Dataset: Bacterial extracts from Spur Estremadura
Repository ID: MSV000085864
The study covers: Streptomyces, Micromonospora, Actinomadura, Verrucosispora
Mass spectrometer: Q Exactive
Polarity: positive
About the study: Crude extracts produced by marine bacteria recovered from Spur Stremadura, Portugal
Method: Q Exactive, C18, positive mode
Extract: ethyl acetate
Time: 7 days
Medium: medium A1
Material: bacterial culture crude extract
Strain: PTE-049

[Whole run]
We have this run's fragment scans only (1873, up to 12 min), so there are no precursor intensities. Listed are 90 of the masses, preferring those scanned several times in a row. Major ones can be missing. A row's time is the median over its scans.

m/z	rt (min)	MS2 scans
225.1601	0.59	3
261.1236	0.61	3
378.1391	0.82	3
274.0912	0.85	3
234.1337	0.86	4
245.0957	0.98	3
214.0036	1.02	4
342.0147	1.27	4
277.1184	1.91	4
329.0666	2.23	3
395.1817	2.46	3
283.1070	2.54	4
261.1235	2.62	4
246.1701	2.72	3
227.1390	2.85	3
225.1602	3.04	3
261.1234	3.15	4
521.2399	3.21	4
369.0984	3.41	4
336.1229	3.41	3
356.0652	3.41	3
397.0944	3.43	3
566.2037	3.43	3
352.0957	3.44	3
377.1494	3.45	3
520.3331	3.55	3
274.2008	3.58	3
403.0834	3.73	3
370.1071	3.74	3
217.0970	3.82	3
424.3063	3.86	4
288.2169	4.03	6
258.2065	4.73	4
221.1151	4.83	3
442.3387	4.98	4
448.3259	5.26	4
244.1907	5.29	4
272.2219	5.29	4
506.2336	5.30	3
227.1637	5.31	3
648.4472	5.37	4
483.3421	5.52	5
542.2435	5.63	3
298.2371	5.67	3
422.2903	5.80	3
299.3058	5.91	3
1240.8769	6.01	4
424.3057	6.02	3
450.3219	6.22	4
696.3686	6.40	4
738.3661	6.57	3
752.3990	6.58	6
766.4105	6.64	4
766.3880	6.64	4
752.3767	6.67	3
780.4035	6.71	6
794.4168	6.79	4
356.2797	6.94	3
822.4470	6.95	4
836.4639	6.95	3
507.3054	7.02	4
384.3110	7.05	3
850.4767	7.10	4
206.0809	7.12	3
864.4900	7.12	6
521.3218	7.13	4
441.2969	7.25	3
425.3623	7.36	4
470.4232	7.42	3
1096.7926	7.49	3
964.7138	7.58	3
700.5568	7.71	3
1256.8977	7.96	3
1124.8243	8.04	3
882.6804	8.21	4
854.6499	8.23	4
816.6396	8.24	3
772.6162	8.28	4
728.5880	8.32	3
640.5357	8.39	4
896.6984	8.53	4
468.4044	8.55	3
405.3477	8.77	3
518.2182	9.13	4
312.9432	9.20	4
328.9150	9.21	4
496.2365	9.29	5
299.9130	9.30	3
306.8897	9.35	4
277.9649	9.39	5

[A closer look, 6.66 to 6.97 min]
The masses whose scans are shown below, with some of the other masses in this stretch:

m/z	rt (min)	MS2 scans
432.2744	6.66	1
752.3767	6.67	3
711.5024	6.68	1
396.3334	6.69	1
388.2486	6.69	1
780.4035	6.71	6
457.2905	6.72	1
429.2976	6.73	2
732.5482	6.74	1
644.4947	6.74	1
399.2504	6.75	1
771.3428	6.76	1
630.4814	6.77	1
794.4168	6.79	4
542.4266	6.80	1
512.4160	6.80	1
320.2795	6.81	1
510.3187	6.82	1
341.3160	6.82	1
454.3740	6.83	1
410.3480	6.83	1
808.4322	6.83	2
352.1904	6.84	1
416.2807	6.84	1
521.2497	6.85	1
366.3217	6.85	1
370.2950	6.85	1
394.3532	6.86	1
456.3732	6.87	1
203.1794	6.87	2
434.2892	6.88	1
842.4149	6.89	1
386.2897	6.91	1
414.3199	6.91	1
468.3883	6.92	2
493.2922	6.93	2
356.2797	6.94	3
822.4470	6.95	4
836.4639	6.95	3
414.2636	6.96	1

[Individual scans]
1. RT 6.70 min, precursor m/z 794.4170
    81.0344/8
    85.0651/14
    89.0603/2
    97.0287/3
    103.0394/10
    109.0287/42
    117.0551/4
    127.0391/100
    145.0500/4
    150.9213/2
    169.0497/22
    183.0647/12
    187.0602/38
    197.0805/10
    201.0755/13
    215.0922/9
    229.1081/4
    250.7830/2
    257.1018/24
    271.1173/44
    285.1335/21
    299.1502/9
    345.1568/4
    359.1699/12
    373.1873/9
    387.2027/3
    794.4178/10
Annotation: Likely formula C37H60O17 ([M+NH4]+, ion C37H64NO17+).
Annotated peaks:
794.4178: C37H64NO17+ precursor
373.1873: C18H29O8+
359.1699: C17H27O8+
299.1502: C15H23O6+
285.1335: C14H21O6+
271.1173: C13H19O6+
257.1018: C12H17O6+
215.0922: C10H15O5+
201.0755: C9H13O5+
197.0805: C10H13O4+
187.0602: C8H11O5+
183.0647: C9H11O4+
169.0497: C8H9O4+
127.0391: C6H7O3+
117.0551: C5H9O3+
109.0287: C6H5O2+
103.0394: C4H7O3+
85.0651: C5H9O+
81.0344: C5H5O+

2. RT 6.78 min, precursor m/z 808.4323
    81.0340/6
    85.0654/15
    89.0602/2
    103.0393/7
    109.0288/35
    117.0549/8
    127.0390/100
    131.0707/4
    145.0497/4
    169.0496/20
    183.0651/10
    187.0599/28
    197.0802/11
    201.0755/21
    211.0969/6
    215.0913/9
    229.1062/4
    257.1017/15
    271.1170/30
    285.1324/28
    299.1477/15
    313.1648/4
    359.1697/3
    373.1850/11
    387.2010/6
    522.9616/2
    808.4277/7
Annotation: Likely formula C38H62O17 ([M+NH4]+, ion C38H66NO17+).
Annotated peaks:
808.4277: C38H66NO17+ precursor
387.2010: C19H31O8+
373.1850: C18H29O8+
313.1648: C16H25O6+
299.1477: C15H23O6+
285.1324: C14H21O6+
271.1170: C13H19O6+
257.1017: C12H17O6+
229.1062: C11H17O5+
215.0913: C10H15O5+
211.0969: C11H15O4+
201.0755: C9H13O5+
197.0802: C10H13O4+
187.0599: C8H11O5+
183.0651: C9H11O4+
169.0496: C8H9O4+
127.0390: C6H7O3+
117.0549: C5H9O3+
109.0288: C6H5O2+
103.0393: C4H7O3+
85.0654: C5H9O+
81.0340: C5H5O+

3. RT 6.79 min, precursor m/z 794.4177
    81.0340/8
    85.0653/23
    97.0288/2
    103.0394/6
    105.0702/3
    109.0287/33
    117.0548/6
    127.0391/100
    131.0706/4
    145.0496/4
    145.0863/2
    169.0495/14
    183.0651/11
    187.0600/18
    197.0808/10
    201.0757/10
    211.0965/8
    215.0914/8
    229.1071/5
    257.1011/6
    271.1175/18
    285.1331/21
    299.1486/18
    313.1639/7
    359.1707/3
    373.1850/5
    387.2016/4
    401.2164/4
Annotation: Likely formula C37H60O17 ([M+NH4]+, ion C37H64NO17+).
Annotated peaks:
387.2016: C19H31O8+
373.1850: C18H29O8+
313.1639: C16H25O6+
299.1486: C15H23O6+
285.1331: C14H21O6+
271.1175: C13H19O6+
257.1011: C12H17O6+
229.1071: C11H17O5+
215.0914: C10H15O5+
211.0965: C11H15O4+
201.0757: C9H13O5+
197.0808: C10H13O4+
187.0600: C8H11O5+
183.0651: C9H11O4+
169.0495: C8H9O4+
127.0391: C6H7O3+
117.0548: C5H9O3+
109.0287: C6H5O2+
103.0394: C4H7O3+
85.0653: C5H9O+
81.0340: C5H5O+

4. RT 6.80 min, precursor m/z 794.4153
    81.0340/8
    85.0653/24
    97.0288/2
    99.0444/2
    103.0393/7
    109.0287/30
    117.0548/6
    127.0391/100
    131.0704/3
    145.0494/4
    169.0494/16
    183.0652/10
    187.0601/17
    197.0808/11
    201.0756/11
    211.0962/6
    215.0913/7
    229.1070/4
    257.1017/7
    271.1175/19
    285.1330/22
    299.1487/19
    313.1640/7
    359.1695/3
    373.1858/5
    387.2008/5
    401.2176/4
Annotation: Likely formula C37H60O17 ([M+NH4]+, ion C37H64NO17+).
Annotated peaks:
387.2008: C19H31O8+
373.1858: C18H29O8+
313.1640: C16H25O6+
299.1487: C15H23O6+
285.1330: C14H21O6+
271.1175: C13H19O6+
257.1017: C12H17O6+
215.0913: C10H15O5+
211.0962: C11H15O4+
201.0756: C9H13O5+
197.0808: C10H13O4+
187.0601: C8H11O5+
183.0652: C9H11O4+
169.0494: C8H9O4+
145.0494: C6H9O4+
127.0391: C6H7O3+
117.0548: C5H9O3+
109.0287: C6H5O2+
103.0393: C4H7O3+
85.0653: C5H9O+
81.0340: C5H5O+

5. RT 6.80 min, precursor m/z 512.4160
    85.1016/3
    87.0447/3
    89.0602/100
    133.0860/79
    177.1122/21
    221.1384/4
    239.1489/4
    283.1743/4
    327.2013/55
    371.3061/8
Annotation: Likely formula C26H54O8 ([M+NH4]+, ion C26H58NO8+). Class: Organooxygen compounds.
Annotated peaks:
327.2013: C14H31O8+ loss of C12H27N
283.1743: C12H27O7+
177.1122: C8H17O4+
133.0860: C6H13O3+
89.0602: C4H9O2+

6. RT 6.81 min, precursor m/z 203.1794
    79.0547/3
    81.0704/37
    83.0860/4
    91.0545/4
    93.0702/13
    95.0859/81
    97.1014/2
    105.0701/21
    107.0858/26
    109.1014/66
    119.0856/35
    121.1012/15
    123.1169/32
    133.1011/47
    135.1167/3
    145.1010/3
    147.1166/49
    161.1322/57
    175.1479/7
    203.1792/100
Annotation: The ion is C15H23+.
Annotated peaks:
203.1792: C15H23+ precursor
175.1479: C13H19+ loss of C2H4
161.1322: C12H17+ loss of C3H6
147.1166: C11H15+ loss of C4H8
135.1167: C10H15+ loss of C5H8
133.1011: C10H13+ loss of C5H10
123.1169: C9H15+ loss of C6H8
121.1012: C9H13+ loss of C6H10
119.0856: C9H11+ loss of C6H12
109.1014: C8H13+ loss of C7H10
107.0858: C8H11+ loss of C7H12
105.0701: C8H9+ loss of C7H14
95.0859: C7H11+ loss of C8H12
93.0702: C7H9+ loss of C8H14
91.0545: C7H7+ loss of C8H16
83.0860: C6H11+ loss of C9H12
81.0704: C6H9+ loss of C9H14
79.0547: C6H7+ loss of C9H16

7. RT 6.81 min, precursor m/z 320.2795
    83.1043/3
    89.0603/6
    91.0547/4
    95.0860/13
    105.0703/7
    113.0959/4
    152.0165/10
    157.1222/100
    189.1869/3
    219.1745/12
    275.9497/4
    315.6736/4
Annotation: The ion is C17H38NO4+.
Annotated peaks:
157.1222: C9H17O2+
105.0703: C8H9+
95.0860: C7H11+
91.0547: C7H7+

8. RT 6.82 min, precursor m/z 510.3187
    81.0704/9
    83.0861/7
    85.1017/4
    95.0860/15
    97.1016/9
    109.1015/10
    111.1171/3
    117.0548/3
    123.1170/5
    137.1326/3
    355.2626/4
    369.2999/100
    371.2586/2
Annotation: The ion is C24H49NO8P+. Class: Glycerophospholipids.
Annotated peaks:
369.2999: C22H41O4+ loss of C2H8NO4P
355.2626: C17H40O5P+ loss of C7H9NO3
123.1170: C9H15+
109.1015: C8H13+
97.1016: C7H13+
95.0860: C7H11+
85.1017: C6H13+
83.0861: C6H11+
81.0704: C6H9+

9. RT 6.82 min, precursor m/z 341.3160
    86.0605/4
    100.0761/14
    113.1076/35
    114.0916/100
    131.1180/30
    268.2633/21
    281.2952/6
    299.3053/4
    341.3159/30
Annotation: Likely formula C20H40N2O2 ([M+H]+, ion C20H41N2O2+). Class: Carboximidic acids and derivatives.
Annotated peaks:
341.3159: C20H41N2O2+ precursor
281.2952: C18H37N2+ loss of C2H4O2
268.2633: C17H34NO+ loss of C3H7NO
131.1180: C6H15N2O+
114.0916: C6H12NO+
113.1076: C6H13N2+
100.0761: C5H10NO+
Candidates for C20H40N2O2 [M+H]+, with the chance of each:
0.09 N-Acetyl-Myristoyl-Putrescine, CCCCCCCCCCCCCC(=O)NCCCCNC(C)=O (in silico)
0.91 not listed

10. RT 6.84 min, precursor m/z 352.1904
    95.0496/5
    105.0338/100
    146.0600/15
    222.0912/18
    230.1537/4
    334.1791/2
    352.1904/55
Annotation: The ion is C22H26NO3+.
Annotated peaks:
352.1904: C22H26NO3+ precursor
222.0912: C15H12NO+ loss of C7H14O2
146.0600: C9H8NO+
105.0338: C7H5O+
95.0496: C6H7O+

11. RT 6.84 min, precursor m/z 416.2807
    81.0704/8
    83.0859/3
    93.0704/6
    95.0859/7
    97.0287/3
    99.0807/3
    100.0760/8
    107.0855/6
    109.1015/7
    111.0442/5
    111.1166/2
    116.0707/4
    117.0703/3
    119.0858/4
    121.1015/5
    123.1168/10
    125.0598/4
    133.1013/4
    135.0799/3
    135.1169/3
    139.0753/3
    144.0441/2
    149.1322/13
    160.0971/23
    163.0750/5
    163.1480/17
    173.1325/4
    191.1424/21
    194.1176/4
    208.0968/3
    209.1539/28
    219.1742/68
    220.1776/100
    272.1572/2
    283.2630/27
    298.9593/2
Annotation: Ion formula probably C25H38NO4+. A better scan would help confirm this.
Annotated peaks:
219.1742: C15H23O+ loss of C10H15NO3
209.1539: C13H21O2+
191.1424: C13H19O+
163.1480: C12H19+
163.0750: C10H11O2+
160.0971: C7H14NO3+
149.1322: C11H17+
123.1168: C9H15+
121.1015: C9H13+
116.0707: C5H10NO2+
111.0442: C6H7O2+
109.1015: C8H13+
107.0855: C8H11+
100.0760: C5H10NO+
95.0859: C7H11+
93.0704: C7H9+
81.0704: C6H9+
Candidates for C25H37NO4 [M+H]+, with the chance of each:
0.22 Piericidin-A1-CD, CC=C(C)C(O)C(C)C=C(C)C=CCC(C)=CCc1[nH]c(OC)c(OC)c(=O)c1C
0.04 CC=C(C)C(O)C(C)C=CC(C)=CCC(C)=CCc1[nH]c(OC)c(OC)c(=O)c1C
0.03 COc1[nH]c(CC=C(C)CC=CC(C)=CC(C)C=C(C)C(C)O)c(C)c(=O)c1OC
0.03 CC=CC(OC)C(C)C=C(C)C=CCC(C)=CCc1[nH]c(OC)c(OC)c(=O)c1C
0.68 not listed

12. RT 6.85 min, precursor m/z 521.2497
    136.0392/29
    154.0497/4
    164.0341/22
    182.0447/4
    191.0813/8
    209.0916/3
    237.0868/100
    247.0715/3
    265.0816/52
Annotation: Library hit: Antimycin A3; C26H36N2O9; [M+H]+; CCCCC1C(=O)OC(C)C(NC(=O)c2cccc(NC=O)c2O)C(=O)OC(C)C1OC(=O)CC(C)C. Compound class: Benzene and substituted derivatives.
Annotated peaks:
265.0816: C12H13N2O5+
247.0715: C12H11N2O4+
237.0868: C11H13N2O4+
209.0916: C10H13N2O3+
191.0813: C10H11N2O2+
182.0447: C8H8NO4+
164.0341: C8H6NO3+
154.0497: C7H8NO3+
136.0392: C7H6NO2+

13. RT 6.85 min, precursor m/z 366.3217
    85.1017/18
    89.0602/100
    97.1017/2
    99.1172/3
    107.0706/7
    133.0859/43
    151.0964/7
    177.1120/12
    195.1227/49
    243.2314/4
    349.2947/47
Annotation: Likely formula C19H40O5 ([M+NH4]+, ion C19H44NO5+).
Annotated peaks:
349.2947: C19H41O5+ loss of NH3
195.1227: C8H19O5+ loss of C11H25N
151.0964: C6H15O4+
107.0706: C4H11O3+
85.1017: C6H13+
Candidates for C19H40O5 [M+NH4]+, with the chance of each:
0.49 2-[2-[2-(2-undecoxyethoxy)ethoxy]ethoxy]ethanol, CCCCCCCCCCCOCCOCCOCCOCCO
0.51 not listed

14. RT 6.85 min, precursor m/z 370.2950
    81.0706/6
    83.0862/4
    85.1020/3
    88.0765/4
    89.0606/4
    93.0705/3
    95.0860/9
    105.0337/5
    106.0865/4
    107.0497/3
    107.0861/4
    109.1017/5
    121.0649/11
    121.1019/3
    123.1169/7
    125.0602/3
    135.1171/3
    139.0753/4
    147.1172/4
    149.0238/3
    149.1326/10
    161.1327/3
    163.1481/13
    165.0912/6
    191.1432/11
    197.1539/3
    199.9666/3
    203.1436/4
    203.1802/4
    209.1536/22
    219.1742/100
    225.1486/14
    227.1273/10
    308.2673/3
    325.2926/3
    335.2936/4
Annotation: Ion formula probably C21H40NO4+. Some main peaks are unassigned, so the spectrum may be mixed.

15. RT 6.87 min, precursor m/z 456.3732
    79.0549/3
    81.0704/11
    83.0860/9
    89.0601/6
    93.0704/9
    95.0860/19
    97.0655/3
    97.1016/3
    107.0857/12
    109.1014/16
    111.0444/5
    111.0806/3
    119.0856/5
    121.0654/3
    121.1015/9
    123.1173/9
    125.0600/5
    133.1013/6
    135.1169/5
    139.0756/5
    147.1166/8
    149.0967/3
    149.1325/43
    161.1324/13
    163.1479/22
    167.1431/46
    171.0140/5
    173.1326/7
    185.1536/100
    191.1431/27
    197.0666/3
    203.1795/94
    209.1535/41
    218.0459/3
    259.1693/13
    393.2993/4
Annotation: Small ions: 173.1326 C13H17+, 167.1431 C11H19O+, 163.1479 C12H19+, 161.1324 C12H17+, 149.1325 C11H17+, 147.1166 C11H15+, 133.1013 C10H13+, 123.1173 C9H15+, 121.1015 C9H13+, 119.0856 C9H11+, 109.1014 C8H13+, 107.0857 C8H11+, 95.0860 C7H11+, 93.0704 C7H9+, 89.0601 C4H9O2+, 83.0860 C6H11+, 81.0704 C6H9+.

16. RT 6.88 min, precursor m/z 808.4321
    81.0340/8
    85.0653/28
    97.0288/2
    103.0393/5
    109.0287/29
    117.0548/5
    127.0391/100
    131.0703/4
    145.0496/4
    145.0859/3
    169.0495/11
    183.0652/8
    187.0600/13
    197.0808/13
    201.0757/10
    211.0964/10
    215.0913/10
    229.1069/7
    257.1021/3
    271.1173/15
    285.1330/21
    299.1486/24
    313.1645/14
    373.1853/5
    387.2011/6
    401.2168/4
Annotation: Likely formula C38H62O17 ([M+NH4]+, ion C38H66NO17+). Class: Saccharolipids.
Annotated peaks:
401.2168: C20H33O8+
387.2011: C19H31O8+
373.1853: C18H29O8+
313.1645: C16H25O6+
299.1486: C15H23O6+
285.1330: C14H21O6+
271.1173: C13H19O6+
229.1069: C11H17O5+
215.0913: C10H15O5+
211.0964: C11H15O4+
201.0757: C9H13O5+
197.0808: C10H13O4+
187.0600: C8H11O5+
183.0652: C9H11O4+
169.0495: C8H9O4+
131.0703: C6H11O3+
127.0391: C6H7O3+
117.0548: C5H9O3+
109.0287: C6H5O2+
103.0393: C4H7O3+
85.0653: C5H9O+
81.0340: C5H5O+

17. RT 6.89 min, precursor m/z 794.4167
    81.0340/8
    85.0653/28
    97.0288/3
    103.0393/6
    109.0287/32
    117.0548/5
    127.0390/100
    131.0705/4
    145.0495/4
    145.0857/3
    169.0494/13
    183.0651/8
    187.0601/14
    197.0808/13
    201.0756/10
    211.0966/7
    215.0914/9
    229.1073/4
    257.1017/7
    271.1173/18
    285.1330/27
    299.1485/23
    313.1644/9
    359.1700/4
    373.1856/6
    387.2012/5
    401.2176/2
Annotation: Likely formula C37H60O17 ([M+NH4]+, ion C37H64NO17+).
Annotated peaks:
387.2012: C19H31O8+
373.1856: C18H29O8+
313.1644: C16H25O6+
299.1485: C15H23O6+
285.1330: C14H21O6+
271.1173: C13H19O6+
257.1017: C12H17O6+
229.1073: C11H17O5+
215.0914: C10H15O5+
211.0966: C11H15O4+
201.0756: C9H13O5+
197.0808: C10H13O4+
187.0601: C8H11O5+
183.0651: C9H11O4+
169.0494: C8H9O4+
127.0390: C6H7O3+
117.0548: C5H9O3+
109.0287: C6H5O2+
103.0393: C4H7O3+
85.0653: C5H9O+
81.0340: C5H5O+

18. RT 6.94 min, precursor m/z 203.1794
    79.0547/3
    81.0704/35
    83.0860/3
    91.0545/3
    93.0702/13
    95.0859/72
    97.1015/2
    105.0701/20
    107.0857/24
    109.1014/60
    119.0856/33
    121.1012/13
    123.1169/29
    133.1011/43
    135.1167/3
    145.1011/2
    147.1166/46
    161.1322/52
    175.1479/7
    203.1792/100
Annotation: The ion is C15H23+.
Annotated peaks:
203.1792: C15H23+ precursor
175.1479: C13H19+ loss of C2H4
161.1322: C12H17+ loss of C3H6
147.1166: C11H15+ loss of C4H8
135.1167: C10H15+ loss of C5H8
133.1011: C10H13+ loss of C5H10
123.1169: C9H15+ loss of C6H8
121.1012: C9H13+ loss of C6H10
119.0856: C9H11+ loss of C6H12
109.1014: C8H13+ loss of C7H10
107.0857: C8H11+ loss of C7H12
105.0701: C8H9+ loss of C7H14
95.0859: C7H11+ loss of C8H12
93.0702: C7H9+ loss of C8H14
91.0545: C7H7+ loss of C8H16
83.0860: C6H11+ loss of C9H12
81.0704: C6H9+ loss of C9H14
79.0547: C6H7+ loss of C9H16

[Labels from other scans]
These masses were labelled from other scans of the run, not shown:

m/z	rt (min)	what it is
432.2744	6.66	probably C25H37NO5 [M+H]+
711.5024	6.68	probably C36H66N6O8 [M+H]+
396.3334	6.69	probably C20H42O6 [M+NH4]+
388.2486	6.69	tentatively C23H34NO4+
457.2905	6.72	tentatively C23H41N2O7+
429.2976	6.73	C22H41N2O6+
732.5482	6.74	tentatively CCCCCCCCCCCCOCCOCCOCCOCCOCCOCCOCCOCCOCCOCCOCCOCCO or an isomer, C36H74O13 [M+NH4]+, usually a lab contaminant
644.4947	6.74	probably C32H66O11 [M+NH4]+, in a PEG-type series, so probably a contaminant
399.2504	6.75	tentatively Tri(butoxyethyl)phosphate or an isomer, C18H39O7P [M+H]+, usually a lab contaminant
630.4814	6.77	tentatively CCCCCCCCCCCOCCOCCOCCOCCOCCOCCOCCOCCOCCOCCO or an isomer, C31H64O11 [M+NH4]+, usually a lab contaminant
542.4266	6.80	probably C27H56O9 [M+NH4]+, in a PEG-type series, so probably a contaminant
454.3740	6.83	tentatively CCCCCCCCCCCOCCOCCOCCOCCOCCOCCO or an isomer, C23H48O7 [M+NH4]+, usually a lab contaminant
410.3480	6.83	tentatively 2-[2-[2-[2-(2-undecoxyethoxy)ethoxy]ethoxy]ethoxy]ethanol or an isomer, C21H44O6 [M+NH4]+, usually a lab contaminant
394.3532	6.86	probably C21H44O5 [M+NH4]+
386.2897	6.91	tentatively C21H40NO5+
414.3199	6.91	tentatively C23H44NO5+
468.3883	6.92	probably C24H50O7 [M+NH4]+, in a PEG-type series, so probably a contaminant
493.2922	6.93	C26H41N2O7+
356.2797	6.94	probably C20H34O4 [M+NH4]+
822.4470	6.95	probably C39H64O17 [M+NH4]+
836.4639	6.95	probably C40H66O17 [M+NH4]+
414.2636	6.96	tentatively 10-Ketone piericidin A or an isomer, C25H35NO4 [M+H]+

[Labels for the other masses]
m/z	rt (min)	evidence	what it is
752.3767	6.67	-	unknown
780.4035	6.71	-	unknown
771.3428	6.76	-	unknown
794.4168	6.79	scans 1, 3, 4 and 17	probably C37H60O17 [M+NH4]+
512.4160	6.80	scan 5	probably C26H54O8 [M+NH4]+, in a PEG-type series, so probably a contaminant
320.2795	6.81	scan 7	C17H38NO4+
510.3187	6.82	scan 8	C24H49NO8P+
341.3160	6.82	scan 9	probably C20H40N2O2 [M+H]+
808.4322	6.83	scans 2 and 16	probably C38H62O17 [M+NH4]+
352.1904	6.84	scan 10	C22H26NO3+
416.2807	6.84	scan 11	tentatively C25H38NO4+
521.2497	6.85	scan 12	putatively Antimycin A3, C26H36N2O9 [M+H]+
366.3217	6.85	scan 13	probably C19H40O5 [M+NH4]+, in a PEG-type series, so probably a contaminant
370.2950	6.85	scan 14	tentatively C21H40NO4+ (the spectrum may be mixed)
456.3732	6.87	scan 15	unknown
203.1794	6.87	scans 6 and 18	C15H23+
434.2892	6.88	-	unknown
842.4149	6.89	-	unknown